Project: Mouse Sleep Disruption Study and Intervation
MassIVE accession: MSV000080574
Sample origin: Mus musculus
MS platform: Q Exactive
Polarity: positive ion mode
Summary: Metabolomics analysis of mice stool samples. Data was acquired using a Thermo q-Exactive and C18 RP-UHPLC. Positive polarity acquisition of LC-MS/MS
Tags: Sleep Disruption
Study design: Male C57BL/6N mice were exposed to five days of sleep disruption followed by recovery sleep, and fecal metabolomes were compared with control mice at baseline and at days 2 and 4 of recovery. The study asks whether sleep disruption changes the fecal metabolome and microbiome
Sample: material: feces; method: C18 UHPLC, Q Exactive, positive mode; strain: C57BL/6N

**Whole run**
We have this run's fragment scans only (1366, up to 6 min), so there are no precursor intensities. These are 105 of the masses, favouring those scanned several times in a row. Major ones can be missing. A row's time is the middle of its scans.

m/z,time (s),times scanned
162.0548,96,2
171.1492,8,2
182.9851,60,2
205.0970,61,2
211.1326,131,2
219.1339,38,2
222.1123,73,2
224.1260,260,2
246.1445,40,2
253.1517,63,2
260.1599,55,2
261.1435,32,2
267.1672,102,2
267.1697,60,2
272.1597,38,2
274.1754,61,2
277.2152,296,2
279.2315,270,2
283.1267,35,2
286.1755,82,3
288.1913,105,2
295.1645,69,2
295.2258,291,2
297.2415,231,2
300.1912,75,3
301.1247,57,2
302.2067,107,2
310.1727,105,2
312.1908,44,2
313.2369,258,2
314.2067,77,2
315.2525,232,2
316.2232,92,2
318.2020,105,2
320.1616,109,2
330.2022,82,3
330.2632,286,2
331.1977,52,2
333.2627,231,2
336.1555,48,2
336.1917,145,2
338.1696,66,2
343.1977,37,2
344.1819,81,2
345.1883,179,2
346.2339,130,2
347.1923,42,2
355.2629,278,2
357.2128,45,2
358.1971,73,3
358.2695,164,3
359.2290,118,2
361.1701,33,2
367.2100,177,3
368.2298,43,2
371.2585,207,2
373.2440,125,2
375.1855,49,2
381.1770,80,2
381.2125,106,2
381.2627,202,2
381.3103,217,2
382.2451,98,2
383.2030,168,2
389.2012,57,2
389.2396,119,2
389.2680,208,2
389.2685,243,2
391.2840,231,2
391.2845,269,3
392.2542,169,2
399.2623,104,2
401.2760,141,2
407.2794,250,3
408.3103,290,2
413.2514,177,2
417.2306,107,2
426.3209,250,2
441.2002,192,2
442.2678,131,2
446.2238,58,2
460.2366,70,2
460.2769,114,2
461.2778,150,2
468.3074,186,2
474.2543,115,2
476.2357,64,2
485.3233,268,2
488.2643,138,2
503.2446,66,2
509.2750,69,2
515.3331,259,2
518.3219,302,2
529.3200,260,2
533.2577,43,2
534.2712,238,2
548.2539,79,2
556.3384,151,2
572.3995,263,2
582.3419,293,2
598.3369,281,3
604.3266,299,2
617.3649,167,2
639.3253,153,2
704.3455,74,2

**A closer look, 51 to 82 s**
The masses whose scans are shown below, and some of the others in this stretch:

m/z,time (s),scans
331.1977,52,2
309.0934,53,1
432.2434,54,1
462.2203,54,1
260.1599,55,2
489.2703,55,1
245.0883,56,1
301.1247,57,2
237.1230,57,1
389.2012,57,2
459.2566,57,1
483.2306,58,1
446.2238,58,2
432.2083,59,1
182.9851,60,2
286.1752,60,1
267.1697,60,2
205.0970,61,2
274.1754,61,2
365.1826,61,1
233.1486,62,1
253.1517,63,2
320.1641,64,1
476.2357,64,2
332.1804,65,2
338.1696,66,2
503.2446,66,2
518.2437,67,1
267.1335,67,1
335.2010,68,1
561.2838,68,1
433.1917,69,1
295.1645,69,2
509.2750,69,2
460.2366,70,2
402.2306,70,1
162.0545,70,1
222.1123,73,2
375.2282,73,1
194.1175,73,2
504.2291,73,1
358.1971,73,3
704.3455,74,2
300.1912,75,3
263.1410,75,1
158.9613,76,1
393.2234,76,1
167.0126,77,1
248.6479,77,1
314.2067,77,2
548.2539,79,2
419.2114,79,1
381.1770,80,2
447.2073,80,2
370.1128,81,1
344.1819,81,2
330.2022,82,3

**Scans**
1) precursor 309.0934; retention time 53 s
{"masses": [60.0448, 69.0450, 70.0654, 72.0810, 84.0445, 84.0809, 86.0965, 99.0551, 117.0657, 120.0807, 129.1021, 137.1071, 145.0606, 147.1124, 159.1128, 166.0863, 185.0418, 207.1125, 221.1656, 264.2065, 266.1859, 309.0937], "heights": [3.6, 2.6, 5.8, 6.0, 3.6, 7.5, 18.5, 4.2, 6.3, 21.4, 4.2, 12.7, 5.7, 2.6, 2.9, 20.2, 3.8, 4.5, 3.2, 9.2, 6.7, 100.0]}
Small ions: 147.1124 C6H15N2O2+, 145.0606 C5H9N2O3+, 117.0657 C4H9N2O2+, 99.0551 C4H7N2O+, 86.0965 C5H12N+, 84.0809 C5H10N+, 84.0445 C4H6NO+, 72.0810 C4H10N+, 70.0654 C4H8N+, 69.0450 C3H5N2+, 60.0448 C2H6NO+. Candidate ion formulas, none certain: C11H13N6O5+ 0.28; C11H21N2O4S2+ 0.17. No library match.

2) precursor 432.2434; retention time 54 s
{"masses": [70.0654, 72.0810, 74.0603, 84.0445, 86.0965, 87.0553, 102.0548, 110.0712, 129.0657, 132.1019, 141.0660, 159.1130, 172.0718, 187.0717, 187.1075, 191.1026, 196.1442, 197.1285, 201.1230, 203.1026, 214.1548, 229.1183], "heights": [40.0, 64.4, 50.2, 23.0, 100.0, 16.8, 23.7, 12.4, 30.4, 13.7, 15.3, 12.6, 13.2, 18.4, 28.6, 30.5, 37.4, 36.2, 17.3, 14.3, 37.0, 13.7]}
Ion C18H34N5O7+, likely [M+H]+ of C18H33N5O7; structure open. A better scan would help confirm this. Confidence 0.86.
Candidates for C18H33N5O7 [M+H]+, with the chance of each: 0.11 CC(C)CC(NC(=O)C(N)CCC(N)=O)C(=O)NC(C)C(=O)NC(C(=O)O)C(C)O (in silico) | 0.03 CCC(C)C(NC(=O)C(N)CCC(N)=O)C(=O)NC(C)C(=O)NC(C(=O)O)C(C)O (in silico) | 0.86 something else
Fragment ions: m/z 70.0654 C4H8N+ | m/z 72.0810 C4H10N+ | m/z 74.0603 C3H8NO+ | m/z 84.0445 C4H6NO+ | m/z 86.0965 C5H12N+ | m/z 87.0553 C3H7N2O+ | m/z 102.0548 C4H8NO2+ | m/z 110.0712 C5H8N3+ | m/z 129.0657 C5H9N2O2+ | m/z 132.1019 C6H14NO2+ | m/z 141.0660 C6H9N2O2+ | m/z 159.1130 C7H15N2O2+ | m/z 172.0718 C6H10N3O3+ | m/z 187.0717 C7H11N2O4+ | m/z 187.1075 C8H15N2O3+ | m/z 191.1026 C7H15N2O4+ | m/z 196.1442 C10H18N3O+ | m/z 197.1285 C10H17N2O2+ | m/z 201.1230 C9H17N2O3+ | m/z 203.1026 C8H15N2O4+ | m/z 214.1548 C10H20N3O2+ | m/z 229.1183 C10H17N2O4+

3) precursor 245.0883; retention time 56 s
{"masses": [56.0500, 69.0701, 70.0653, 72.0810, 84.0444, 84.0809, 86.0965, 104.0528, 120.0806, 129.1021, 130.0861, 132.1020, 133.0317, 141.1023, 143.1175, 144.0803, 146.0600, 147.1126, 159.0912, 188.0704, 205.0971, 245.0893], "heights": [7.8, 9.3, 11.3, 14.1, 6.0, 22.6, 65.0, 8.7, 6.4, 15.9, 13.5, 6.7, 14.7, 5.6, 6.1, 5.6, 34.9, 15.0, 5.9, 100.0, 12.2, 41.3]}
Likely Glycyl-phenylalanine, NCC(=O)NC(Cc1ccccc1)C(=O)O or a close isomer (C11H14N2O3, [M+Na]+). Confidence 0.81. Likely class: Carboxylic acids and derivatives. This ion alone may not settle the call.
Fragment ions: m/z 56.0500 C3H6N+ (C8H8NNaO3 lost) | m/z 69.0701 C5H9+ (C6H5N2NaO3 lost) | m/z 70.0653 C4H8N+ (C7H6NNaO3 lost) | m/z 72.0810 C4H10N+ (C7H4NNaO3 lost) | m/z 84.0444 C4H6NO+ (C7H8NNaO2 lost) | m/z 84.0809 C5H10N+ (C6H4NNaO3 lost) | m/z 86.0965 C5H12N+ (C6H2NNaO3 lost) | m/z 130.0861 C6H12NO2+ (C5H2NNaO lost) | m/z 141.1023 C7H13N2O+ (C4HNaO2 lost) | m/z 144.0803 C10H10N+ (CH4NNaO3 lost) | m/z 146.0600 C9H8NO+ (C2H6NNaO2 lost) | m/z 159.0912 C10H11N2+ (CH3NaO3 lost) | m/z 188.0704 C11H10NO2+ | m/z 205.0971 C11H13N2O2+ (HNaO lost) | m/z 245.0893 precursor

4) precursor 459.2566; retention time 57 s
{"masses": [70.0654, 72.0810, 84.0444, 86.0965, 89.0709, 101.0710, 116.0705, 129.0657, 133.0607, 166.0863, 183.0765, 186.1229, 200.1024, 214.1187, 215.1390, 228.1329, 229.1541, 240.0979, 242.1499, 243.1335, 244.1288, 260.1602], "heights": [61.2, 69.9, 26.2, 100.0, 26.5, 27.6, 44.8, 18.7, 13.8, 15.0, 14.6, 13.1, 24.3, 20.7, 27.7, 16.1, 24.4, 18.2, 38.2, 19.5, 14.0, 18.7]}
Ion C19H35N6O7+, likely [M+H]+ of C19H34N6O7; structure open. A better scan would help confirm this. Confidence 0.82.
Fragment ions: m/z 70.0654 C4H8N+ | m/z 72.0810 C4H10N+ | m/z 84.0444 C4H6NO+ | m/z 86.0965 C5H12N+ | m/z 89.0709 C3H9N2O+ | m/z 101.0710 C4H9N2O+ | m/z 116.0705 C5H10NO2+ | m/z 129.0657 C5H9N2O2+ | m/z 133.0607 C4H9N2O3+ | m/z 166.0863 C9H12NO2+ | m/z 183.0765 C8H11N2O3+ | m/z 186.1229 C8H16N3O2+ | m/z 200.1024 C8H14N3O3+ | m/z 214.1187 C9H16N3O3+ | m/z 215.1390 C10H19N2O3+ | m/z 229.1541 C11H21N2O3+ | m/z 240.0979 C10H14N3O4+ | m/z 242.1499 C11H20N3O3+ | m/z 243.1335 C11H19N2O4+ | m/z 244.1288 C10H18N3O4+ | m/z 260.1602 C11H22N3O4+ (C8H13N3O3 lost)

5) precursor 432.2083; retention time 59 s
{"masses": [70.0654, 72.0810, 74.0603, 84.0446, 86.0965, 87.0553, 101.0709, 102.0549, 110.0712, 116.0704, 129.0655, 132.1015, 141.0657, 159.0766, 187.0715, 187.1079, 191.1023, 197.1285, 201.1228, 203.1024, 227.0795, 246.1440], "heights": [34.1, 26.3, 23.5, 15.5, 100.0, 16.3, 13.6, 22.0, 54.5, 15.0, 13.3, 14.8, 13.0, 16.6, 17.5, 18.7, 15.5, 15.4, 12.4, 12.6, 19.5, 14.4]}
Small ions: 141.0657 C6H9N2O2+, 129.0655 C5H9N2O2+, 116.0704 C5H10NO2+, 102.0549 C4H8NO2+, 101.0709 C4H9N2O+, 87.0553 C3H7N2O+, 86.0965 C5H12N+, 84.0446 C4H6NO+, 74.0603 C3H8NO+, 72.0810 C4H10N+, 70.0654 C4H8N+. Candidate ion formulas, none certain: C17H30N5O8+ 0.11. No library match.

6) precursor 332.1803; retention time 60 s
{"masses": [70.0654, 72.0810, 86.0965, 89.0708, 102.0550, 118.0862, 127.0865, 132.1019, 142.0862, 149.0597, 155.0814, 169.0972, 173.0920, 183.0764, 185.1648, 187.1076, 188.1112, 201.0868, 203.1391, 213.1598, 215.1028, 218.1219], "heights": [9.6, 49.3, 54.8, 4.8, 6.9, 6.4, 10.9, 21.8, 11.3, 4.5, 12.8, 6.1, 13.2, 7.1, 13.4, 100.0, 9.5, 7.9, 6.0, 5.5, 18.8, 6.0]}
Tentatively Asp-Val-Val, CC(C)C(NC(=O)C(NC(=O)C(N)CC(=O)O)C(C)C)C(=O)O or a related isomer (C14H25N3O6, [M+H]+). Confidence 0.60. Likely class: Polypeptides.
Fragment ions: m/z 70.0654 C4H8N+ | m/z 72.0810 C4H10N+ | m/z 86.0965 C5H12N+ | m/z 89.0708 C3H9N2O+ | m/z 102.0550 C4H8NO2+ | m/z 118.0862 C5H12NO2+ | m/z 127.0865 C6H11N2O+ | m/z 132.1019 C6H14NO2+ | m/z 142.0862 C7H12NO2+ (C7H14N2O4 lost) | m/z 149.0597 C9H9O2+ | m/z 155.0814 C7H11N2O2+ (C7H15NO4 lost) | m/z 169.0972 C8H13N2O2+ (C6H13NO4 lost) | m/z 173.0920 C7H13N2O3+ (C7H13NO3 lost) | m/z 183.0764 C8H11N2O3+ (C6H15NO3 lost) | m/z 185.1648 C10H21N2O+ (C4H5NO5 lost) | m/z 187.1076 C8H15N2O3+ (C6H11NO3 lost) | m/z 201.0868 C8H13N2O4+ (C6H13NO2 lost) | m/z 203.1391 C9H19N2O3+ (C5H7NO3 lost) | m/z 213.1598 C11H21N2O2+ (C3H5NO4 lost) | m/z 215.1028 C9H15N2O4+ (C5H11NO2 lost)

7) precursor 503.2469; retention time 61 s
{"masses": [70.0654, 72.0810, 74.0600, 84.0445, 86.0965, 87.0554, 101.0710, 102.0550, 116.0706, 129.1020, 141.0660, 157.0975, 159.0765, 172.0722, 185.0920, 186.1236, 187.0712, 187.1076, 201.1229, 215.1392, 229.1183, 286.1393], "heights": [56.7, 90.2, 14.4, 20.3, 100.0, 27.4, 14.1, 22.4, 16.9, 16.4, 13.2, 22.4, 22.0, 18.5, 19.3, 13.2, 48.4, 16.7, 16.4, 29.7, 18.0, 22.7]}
Ion formula probably C20H35N6O9+. A better scan would help confirm this. Confidence 0.67.
Fragment ions: m/z 70.0654 C4H8N+ | m/z 72.0810 C4H10N+ | m/z 74.0600 C3H8NO+ | m/z 84.0445 C4H6NO+ | m/z 86.0965 C5H12N+ | m/z 87.0554 C3H7N2O+ | m/z 101.0710 C4H9N2O+ | m/z 102.0550 C4H8NO2+ | m/z 116.0706 C5H10NO2+ | m/z 129.1020 C6H13N2O+ | m/z 141.0660 C6H9N2O2+ | m/z 157.0975 C7H13N2O2+ | m/z 159.0765 C6H11N2O3+ | m/z 172.0722 C6H10N3O3+ | m/z 185.0920 C8H13N2O3+ | m/z 186.1236 C8H16N3O2+ | m/z 187.0712 C7H11N2O4+ | m/z 187.1076 C8H15N2O3+ | m/z 201.1229 C9H17N2O3+ | m/z 215.1392 C10H19N2O3+ | m/z 286.1393 C12H20N3O5+

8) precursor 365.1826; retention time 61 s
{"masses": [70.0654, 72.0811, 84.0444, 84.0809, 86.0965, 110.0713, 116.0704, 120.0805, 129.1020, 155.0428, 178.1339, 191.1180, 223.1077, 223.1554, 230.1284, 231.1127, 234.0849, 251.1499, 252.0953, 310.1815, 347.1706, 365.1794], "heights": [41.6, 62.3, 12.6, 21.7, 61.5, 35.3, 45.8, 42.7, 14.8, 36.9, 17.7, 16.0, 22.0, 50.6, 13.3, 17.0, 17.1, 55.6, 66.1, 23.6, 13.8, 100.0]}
Small ions: 116.0704 C5H10NO2+, 86.0965 C5H12N+, 84.0809 C5H10N+, 84.0444 C4H6NO+, 72.0811 C4H10N+, 70.0654 C4H8N+. Formula: undetermined. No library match.

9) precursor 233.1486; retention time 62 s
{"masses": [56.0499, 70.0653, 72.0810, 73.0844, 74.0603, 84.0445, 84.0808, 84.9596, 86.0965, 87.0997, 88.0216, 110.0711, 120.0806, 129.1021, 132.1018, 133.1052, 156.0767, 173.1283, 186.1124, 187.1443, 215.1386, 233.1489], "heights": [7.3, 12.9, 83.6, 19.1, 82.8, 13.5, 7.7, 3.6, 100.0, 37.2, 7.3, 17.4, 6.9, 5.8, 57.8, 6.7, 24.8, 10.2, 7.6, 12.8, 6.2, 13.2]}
Ion C10H21N2O4+, likely [M+H]+ of C10H20N2O4; structure open. Confidence 0.96. Likely class: Carboxylic acids and derivatives.
Candidates for C10H20N2O4 [M+H]+, with the chance of each: 0.07 Threonylleucine, CC(C)CC(NC(=O)C(N)C(C)O)C(=O)O | 0.06 Thr-Ile, CCC(C)C(NC(=O)C(N)C(C)O)C(=O)O | 0.87 something else
Fragment ions: m/z 56.0499 C3H6N+ (C7H15NO4 lost) | m/z 70.0653 C4H8N+ (C6H13NO4 lost) | m/z 72.0810 C4H10N+ (C6H11NO4 lost) | m/z 74.0603 C3H8NO+ (C7H13NO3 lost) | m/z 84.0445 C4H6NO+ (C6H15NO3 lost) | m/z 84.0808 C5H10N+ (C5H11NO4 lost) | m/z 86.0965 C5H12N+ (C5H9NO4 lost) | m/z 129.1021 C6H13N2O+ (C4H8O3 lost) | m/z 132.1018 C6H14NO2+ (C4H7NO2 lost) | m/z 173.1283 C8H17N2O2+ (C2H4O2 lost) | m/z 186.1124 C9H16NO3+ (CH5NO lost) | m/z 187.1443 C9H19N2O2+ (CH2O2 lost) | m/z 215.1386 C10H19N2O3+ (H2O lost) | m/z 233.1489 precursor

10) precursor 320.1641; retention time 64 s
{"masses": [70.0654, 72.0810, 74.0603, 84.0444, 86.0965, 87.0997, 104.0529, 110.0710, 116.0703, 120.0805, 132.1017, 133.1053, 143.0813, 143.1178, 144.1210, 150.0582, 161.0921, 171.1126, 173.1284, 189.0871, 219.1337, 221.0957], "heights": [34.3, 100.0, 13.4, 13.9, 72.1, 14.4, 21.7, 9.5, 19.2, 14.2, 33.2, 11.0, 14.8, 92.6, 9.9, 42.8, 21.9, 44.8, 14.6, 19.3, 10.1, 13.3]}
Ion C13H26N3O4S+, likely [M+H]+ of C13H25N3O4S; structure open. A better scan would help confirm this. Confidence 0.73.
Candidates for C13H25N3O4S [M+H]+, with the chance of each: 0.15 Gly-Leu-Met, CSCCC(NC(=O)C(CC(C)C)NC(=O)CN)C(=O)O | 0.03 Gly-Ile-Met, CCC(C)C(NC(=O)CN)C(=O)NC(CCSC)C(=O)O | 0.82 something else
Fragment ions: m/z 70.0654 C4H8N+ | m/z 72.0810 C4H10N+ | m/z 74.0603 C3H8NO+ | m/z 84.0444 C4H6NO+ | m/z 86.0965 C5H12N+ | m/z 104.0529 C4H10NS+ | m/z 110.0710 C5H8N3+ | m/z 116.0703 C5H10NO2+ | m/z 132.1017 C6H14NO2+ (C7H12N2O2S lost) | m/z 143.0813 C6H11N2O2+ (C7H15NO2S lost) | m/z 143.1178 C7H15N2O+ (C6H11NO3S lost) | m/z 150.0582 C5H12NO2S+ (C8H14N2O2 lost) | m/z 161.0921 C6H13N2O3+ (C7H13NOS lost) | m/z 171.1126 C8H15N2O2+ (C5H11NO2S lost) | m/z 173.1284 C8H17N2O2+ (C5H9NO2S lost) | m/z 189.0871 C7H13N2O4+ (C6H13NS lost) | m/z 219.1337 C9H19N2O4+ (C4H7NS lost) | m/z 221.0957 C8H17N2O3S+ (C5H9NO lost)

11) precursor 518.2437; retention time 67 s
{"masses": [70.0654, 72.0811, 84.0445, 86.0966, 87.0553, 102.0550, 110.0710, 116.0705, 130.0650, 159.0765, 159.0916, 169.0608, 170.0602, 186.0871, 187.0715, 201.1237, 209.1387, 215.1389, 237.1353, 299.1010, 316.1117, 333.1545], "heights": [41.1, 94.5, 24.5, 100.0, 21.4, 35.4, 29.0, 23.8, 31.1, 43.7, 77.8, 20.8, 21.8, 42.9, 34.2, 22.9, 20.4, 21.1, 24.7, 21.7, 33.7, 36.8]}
Ion C21H36N5O10+, likely [M+H]+ of C21H35N5O10; structure open. A better scan would help confirm this. Confidence 0.91.
Fragment ions: m/z 70.0654 C4H8N+ | m/z 72.0811 C4H10N+ | m/z 84.0445 C4H6NO+ | m/z 86.0966 C5H12N+ | m/z 87.0553 C3H7N2O+ | m/z 102.0550 C4H8NO2+ | m/z 110.0710 C5H8N3+ | m/z 116.0705 C5H10NO2+ | m/z 130.0650 C9H8N+ | m/z 159.0765 C6H11N2O3+ | m/z 159.0916 C10H11N2+ | m/z 169.0608 C7H9N2O3+ | m/z 170.0602 C11H8NO+ | m/z 186.0871 C7H12N3O3+ | m/z 187.0715 C7H11N2O4+ | m/z 201.1237 C9H17N2O3+ | m/z 215.1389 C10H19N2O3+ | m/z 237.1353 C11H17N4O2+ | m/z 299.1010 C13H17NO7+• | m/z 333.1545 C15H25O8+ (C6H11N5O2 lost)

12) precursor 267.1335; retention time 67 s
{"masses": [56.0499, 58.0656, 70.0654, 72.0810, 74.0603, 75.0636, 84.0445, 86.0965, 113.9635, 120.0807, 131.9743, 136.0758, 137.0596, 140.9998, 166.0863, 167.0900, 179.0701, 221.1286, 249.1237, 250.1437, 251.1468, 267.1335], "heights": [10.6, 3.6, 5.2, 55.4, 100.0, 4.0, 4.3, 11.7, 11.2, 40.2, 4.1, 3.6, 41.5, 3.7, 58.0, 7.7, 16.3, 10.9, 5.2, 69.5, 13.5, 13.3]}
Likely H-Thr-Phe-OH, CC(O)C(N)C(=O)NC(Cc1ccccc1)C(=O)O or a close isomer (C13H18N2O4, [M+H]+). Confidence 0.81. Likely class: Carboxylic acids and derivatives.
Fragment ions: m/z 56.0499 C3H6N+ | m/z 70.0654 C4H8N+ (C9H11NO4 lost) | m/z 72.0810 C4H10N+ (C9H9NO4 lost) | m/z 74.0603 C3H8NO+ (C10H11NO3 lost) | m/z 84.0445 C4H6NO+ (C9H13NO3 lost) | m/z 86.0965 C5H12N+ (C8H7NO4 lost) | m/z 137.0596 C8H9O2+ (C5H10N2O2 lost) | m/z 166.0863 C9H12NO2+ (C4H7NO2 lost) | m/z 179.0701 C10H11O3+ (C3H8N2O lost) | m/z 221.1286 C12H17N2O2+ (CH2O2 lost) | m/z 249.1237 C13H17N2O3+ (H2O lost) | m/z 267.1335 precursor

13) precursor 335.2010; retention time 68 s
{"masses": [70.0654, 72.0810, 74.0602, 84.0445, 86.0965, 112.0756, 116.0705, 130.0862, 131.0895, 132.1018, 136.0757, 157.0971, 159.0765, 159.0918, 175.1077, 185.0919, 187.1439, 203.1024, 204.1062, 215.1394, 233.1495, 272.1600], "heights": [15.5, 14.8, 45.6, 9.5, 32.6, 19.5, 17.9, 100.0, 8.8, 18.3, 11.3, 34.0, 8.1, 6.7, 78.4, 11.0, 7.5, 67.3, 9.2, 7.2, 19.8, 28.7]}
Small ions: 159.0918 C10H11N2+, 159.0765 C6H11N2O3+, 157.0971 C7H13N2O2+, 116.0705 C5H10NO2+, 86.0965 C5H12N+, 84.0445 C4H6NO+, 74.0602 C3H8NO+, 72.0810 C4H10N+, 70.0654 C4H8N+. Formula: undetermined. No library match.

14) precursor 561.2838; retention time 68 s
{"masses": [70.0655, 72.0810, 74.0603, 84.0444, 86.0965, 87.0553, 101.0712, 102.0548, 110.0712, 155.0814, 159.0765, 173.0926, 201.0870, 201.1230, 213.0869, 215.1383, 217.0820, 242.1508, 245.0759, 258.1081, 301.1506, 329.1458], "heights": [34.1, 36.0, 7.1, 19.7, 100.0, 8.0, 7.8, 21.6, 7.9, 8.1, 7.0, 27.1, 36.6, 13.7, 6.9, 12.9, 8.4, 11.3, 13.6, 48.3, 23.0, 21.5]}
Ion formula probably C23H41N6O10+. This ion alone may not settle the call. Confidence 0.55.
Fragment ions: m/z 70.0655 C4H8N+ | m/z 72.0810 C4H10N+ | m/z 74.0603 C3H8NO+ | m/z 84.0444 C4H6NO+ | m/z 86.0965 C5H12N+ | m/z 87.0553 C3H7N2O+ | m/z 101.0712 C4H9N2O+ | m/z 102.0548 C4H8NO2+ | m/z 110.0712 C5H8N3+ | m/z 155.0814 C7H11N2O2+ | m/z 159.0765 C6H11N2O3+ | m/z 173.0926 C7H13N2O3+ | m/z 201.0870 C8H13N2O4+ | m/z 201.1230 C9H17N2O3+ | m/z 213.0869 C9H13N2O4+ | m/z 215.1383 C10H19N2O3+ | m/z 242.1508 C11H20N3O3+ | m/z 245.0759 C9H13N2O6+ | m/z 258.1081 C10H16N3O5+

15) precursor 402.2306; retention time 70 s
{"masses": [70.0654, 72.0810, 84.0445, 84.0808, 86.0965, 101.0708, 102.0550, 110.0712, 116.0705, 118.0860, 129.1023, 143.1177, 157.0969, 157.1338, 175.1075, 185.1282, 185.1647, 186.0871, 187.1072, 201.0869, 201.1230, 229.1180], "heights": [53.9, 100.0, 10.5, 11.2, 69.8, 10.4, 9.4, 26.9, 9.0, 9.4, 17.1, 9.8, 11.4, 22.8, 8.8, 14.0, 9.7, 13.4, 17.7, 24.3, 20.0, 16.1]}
Small ions: 157.1338 C8H17N2O+, 129.1023 C6H13N2O+, 118.0860 C5H12NO2+, 116.0705 C5H10NO2+, 102.0550 C4H8NO2+, 101.0708 C4H9N2O+, 86.0965 C5H12N+, 84.0808 C5H10N+, 84.0445 C4H6NO+, 72.0810 C4H10N+, 70.0654 C4H8N+. Formula: undetermined. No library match.

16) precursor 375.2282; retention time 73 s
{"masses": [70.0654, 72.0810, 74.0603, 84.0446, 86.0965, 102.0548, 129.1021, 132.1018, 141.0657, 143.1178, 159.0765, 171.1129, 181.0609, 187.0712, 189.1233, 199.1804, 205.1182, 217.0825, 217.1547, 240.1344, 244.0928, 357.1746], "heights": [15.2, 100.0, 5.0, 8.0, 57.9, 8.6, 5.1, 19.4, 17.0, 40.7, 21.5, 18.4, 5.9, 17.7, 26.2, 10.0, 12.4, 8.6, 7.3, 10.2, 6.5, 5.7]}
Small ions: 159.0765 C6H11N2O3+, 141.0657 C6H9N2O2+, 102.0548 C4H8NO2+, 86.0965 C5H12N+, 84.0446 C4H6NO+, 72.0810 C4H10N+, 70.0654 C4H8N+. Candidate ion formulas, none certain: C21H31N2O4+ 0.25. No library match.

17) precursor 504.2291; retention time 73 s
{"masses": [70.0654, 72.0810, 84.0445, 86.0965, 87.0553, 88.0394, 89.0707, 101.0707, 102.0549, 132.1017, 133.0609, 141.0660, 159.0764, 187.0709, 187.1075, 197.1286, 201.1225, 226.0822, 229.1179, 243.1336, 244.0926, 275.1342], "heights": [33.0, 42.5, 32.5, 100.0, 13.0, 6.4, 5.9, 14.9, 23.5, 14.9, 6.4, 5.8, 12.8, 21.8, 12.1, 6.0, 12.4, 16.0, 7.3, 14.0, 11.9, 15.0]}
Ion C20H34N5O10+, likely [M+H]+ of C20H33N5O10; structure open. Confidence 0.73.
Fragment ions: m/z 70.0654 C4H8N+ | m/z 72.0810 C4H10N+ | m/z 84.0445 C4H6NO+ | m/z 86.0965 C5H12N+ | m/z 87.0553 C3H7N2O+ | m/z 88.0394 C3H6NO2+ | m/z 89.0707 C3H9N2O+ | m/z 101.0707 C4H9N2O+ | m/z 102.0549 C4H8NO2+ | m/z 132.1017 C6H14NO2+ | m/z 133.0609 C4H9N2O3+ | m/z 141.0660 C6H9N2O2+ | m/z 159.0764 C6H11N2O3+ | m/z 187.0709 C7H11N2O4+ | m/z 187.1075 C8H15N2O3+ | m/z 197.1286 C10H17N2O2+ | m/z 201.1225 C9H17N2O3+ | m/z 226.0822 C9H12N3O4+ | m/z 229.1179 C10H17N2O4+ | m/z 243.1336 C11H19N2O4+ | m/z 244.0926 C9H14N3O5+ | m/z 275.1342 C10H19N4O5+

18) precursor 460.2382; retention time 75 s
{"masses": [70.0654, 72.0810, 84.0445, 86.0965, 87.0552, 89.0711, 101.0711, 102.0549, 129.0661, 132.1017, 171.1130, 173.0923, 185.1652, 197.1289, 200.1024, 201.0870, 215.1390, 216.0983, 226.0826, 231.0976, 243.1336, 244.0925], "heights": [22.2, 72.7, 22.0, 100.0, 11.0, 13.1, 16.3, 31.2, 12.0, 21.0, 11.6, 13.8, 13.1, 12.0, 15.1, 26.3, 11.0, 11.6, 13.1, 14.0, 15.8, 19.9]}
Ion C19H34N5O8+, likely [M+H]+ of C19H33N5O8; structure open. Confidence 0.84.
Fragment ions: m/z 70.0654 C4H8N+ | m/z 72.0810 C4H10N+ | m/z 84.0445 C4H6NO+ | m/z 86.0965 C5H12N+ | m/z 87.0552 C3H7N2O+ | m/z 89.0711 C3H9N2O+ | m/z 101.0711 C4H9N2O+ | m/z 102.0549 C4H8NO2+ | m/z 129.0661 C5H9N2O2+ | m/z 132.1017 C6H14NO2+ | m/z 171.1130 C8H15N2O2+ | m/z 173.0923 C7H13N2O3+ | m/z 185.1652 C10H21N2O+ | m/z 197.1289 C10H17N2O2+ | m/z 200.1024 C8H14N3O3+ | m/z 201.0870 C8H13N2O4+ | m/z 215.1390 C10H19N2O3+ | m/z 216.0983 C8H14N3O4+ | m/z 226.0826 C9H12N3O4+ | m/z 231.0976 C9H15N2O5+ | m/z 243.1336 C11H19N2O4+ | m/z 244.0925 C9H14N3O5+

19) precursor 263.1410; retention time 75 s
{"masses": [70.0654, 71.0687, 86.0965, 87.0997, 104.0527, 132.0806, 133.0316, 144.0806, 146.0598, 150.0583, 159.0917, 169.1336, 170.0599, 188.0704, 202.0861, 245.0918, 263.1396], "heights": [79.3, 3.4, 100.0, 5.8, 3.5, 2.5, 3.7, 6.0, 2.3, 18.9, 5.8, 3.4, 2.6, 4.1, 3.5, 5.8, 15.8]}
Ion C11H23N2O3S+, likely [M+H]+ of C11H22N2O3S; structure open. Confidence 0.92. Likely class: Carboxylic acids and derivatives.
Candidates for C11H22N2O3S [M+H]+, with the chance of each: 0.17 Leu-met, CSCCC(NC(=O)C(N)CC(C)C)C(=O)O | 0.07 H-Ile-Met-OH, CCC(C)C(N)C(=O)NC(CCSC)C(=O)O | 0.76 something else
Fragment ions: m/z 70.0654 C4H8N+ (C7H15NO3S lost) | m/z 86.0965 C5H12N+ (C6H11NO3S lost) | m/z 144.0806 C10H10N+ | m/z 150.0583 C5H12NO2S+ (C6H11NO lost) | m/z 159.0917 C10H11N2+ | m/z 263.1396 precursor

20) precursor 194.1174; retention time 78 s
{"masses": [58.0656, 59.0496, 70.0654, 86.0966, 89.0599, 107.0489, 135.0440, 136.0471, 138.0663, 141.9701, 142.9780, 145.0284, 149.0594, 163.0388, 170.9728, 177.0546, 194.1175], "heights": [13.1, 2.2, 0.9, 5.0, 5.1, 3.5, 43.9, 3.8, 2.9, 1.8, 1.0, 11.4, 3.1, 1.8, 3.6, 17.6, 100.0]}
Ion formula probably C11H16NO2+. Confidence 0.79.
Candidates for C11H16NO2 [M]+, with the chance of each: 0.16 (4-carboxyphenyl)methyl-trimethylazanium, C[N+](C)(C)Cc1ccc(C(=O)O)cc1 | 0.84 something else
Fragment ions: m/z 58.0656 C3H8N+ (C8H8O2 lost) | m/z 59.0496 C3H7O+ (C8H9NO lost) | m/z 86.0966 C5H12N+ (C6H4O2 lost) | m/z 107.0489 C7H7O+ (C4H9NO lost) | m/z 135.0440 C8H7O2+ (C3H9N lost) | m/z 149.0594 C9H9O2+ (C2H7N lost) | m/z 194.1175 precursor

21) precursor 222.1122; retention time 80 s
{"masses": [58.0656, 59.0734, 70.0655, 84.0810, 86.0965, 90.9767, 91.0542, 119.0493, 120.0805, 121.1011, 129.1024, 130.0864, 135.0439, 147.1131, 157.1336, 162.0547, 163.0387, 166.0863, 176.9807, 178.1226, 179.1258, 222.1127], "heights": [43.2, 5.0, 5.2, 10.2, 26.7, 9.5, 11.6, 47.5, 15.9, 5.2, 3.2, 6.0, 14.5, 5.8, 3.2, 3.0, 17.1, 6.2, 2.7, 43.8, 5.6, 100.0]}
Ion formula probably C12H16NO3+. Confidence 0.90.
Fragment ions: m/z 58.0656 C3H8N+ (C9H8O3 lost) | m/z 70.0655 C4H8N+ (C8H8O3 lost) | m/z 84.0810 C5H10N+ (C7H6O3 lost) | m/z 86.0965 C5H12N+ (C7H4O3 lost) | m/z 91.0542 C7H7+ (C5H9NO3 lost) | m/z 119.0493 C8H7O+ (C4H9NO2 lost) | m/z 121.1011 C9H13+ (C3H3NO3 lost) | m/z 130.0864 C6H12NO2+ (C6H4O lost) | m/z 135.0439 C8H7O2+ (C4H9NO lost) | m/z 162.0547 C9H8NO2+ (C3H8O lost) | m/z 163.0387 C9H7O3+ (C3H9N lost) | m/z 166.0863 C9H12NO2+ (C3H4O lost) | m/z 178.1226 C11H16NO+ (CO2 lost) | m/z 222.1127 precursor

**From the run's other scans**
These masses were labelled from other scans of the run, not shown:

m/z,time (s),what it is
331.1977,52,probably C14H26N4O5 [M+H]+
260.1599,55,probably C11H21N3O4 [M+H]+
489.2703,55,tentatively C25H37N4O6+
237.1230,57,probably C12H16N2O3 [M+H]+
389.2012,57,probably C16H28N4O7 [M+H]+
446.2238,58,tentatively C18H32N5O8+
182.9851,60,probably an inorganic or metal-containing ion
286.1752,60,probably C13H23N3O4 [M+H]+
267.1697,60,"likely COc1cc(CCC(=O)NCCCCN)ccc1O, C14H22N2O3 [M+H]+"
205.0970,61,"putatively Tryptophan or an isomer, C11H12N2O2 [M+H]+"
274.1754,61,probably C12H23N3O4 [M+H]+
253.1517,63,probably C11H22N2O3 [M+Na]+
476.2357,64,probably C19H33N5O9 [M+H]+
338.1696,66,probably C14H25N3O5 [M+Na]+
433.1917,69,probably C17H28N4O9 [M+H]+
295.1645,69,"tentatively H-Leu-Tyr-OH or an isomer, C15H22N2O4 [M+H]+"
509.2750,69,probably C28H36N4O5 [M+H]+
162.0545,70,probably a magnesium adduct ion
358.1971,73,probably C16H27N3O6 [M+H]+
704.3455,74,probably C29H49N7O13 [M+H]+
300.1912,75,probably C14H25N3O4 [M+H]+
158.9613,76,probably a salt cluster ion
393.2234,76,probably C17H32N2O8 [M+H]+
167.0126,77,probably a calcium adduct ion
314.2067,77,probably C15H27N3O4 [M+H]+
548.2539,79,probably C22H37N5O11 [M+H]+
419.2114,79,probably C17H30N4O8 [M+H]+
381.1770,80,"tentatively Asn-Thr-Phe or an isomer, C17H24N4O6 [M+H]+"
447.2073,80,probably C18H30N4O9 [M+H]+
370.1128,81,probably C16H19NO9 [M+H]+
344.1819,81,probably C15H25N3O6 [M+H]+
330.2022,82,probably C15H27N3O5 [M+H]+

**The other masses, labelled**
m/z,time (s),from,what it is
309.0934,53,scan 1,unlabelled
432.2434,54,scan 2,probably C18H33N5O7 [M+H]+
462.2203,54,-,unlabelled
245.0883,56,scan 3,"likely Glycyl-phenylalanine or an isomer, C11H14N2O3 [M+Na]+"
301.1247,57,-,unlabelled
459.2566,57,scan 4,probably C19H34N6O7 [M+H]+
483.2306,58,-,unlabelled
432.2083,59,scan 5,unlabelled
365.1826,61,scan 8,unlabelled
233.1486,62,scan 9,probably C10H20N2O4 [M+H]+
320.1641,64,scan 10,probably C13H25N3O4S [M+H]+
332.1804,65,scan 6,"tentatively Asp-Val-Val or an isomer, C14H25N3O6 [M+H]+"
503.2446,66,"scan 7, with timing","tentatively C20H35N6O9+, though it may just be [2M+K]+ of the molecule that gives 233.1486 (C10H20N2O4)"
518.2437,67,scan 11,probably C21H35N5O10 [M+H]+
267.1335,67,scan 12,"likely H-Thr-Phe-OH or an isomer, C13H18N2O4 [M+H]+"
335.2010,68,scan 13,unlabelled
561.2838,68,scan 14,tentatively C23H41N6O10+
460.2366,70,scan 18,probably C19H33N5O8 [M+H]+
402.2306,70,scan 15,unlabelled
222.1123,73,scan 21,tentatively C12H16NO3+
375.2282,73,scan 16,unlabelled
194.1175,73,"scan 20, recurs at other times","tentatively C11H16NO2+ (perhaps background, or a peak's tail)"
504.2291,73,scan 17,probably C20H33N5O10 [M+H]+
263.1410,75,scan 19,probably C11H22N2O3S [M+H]+
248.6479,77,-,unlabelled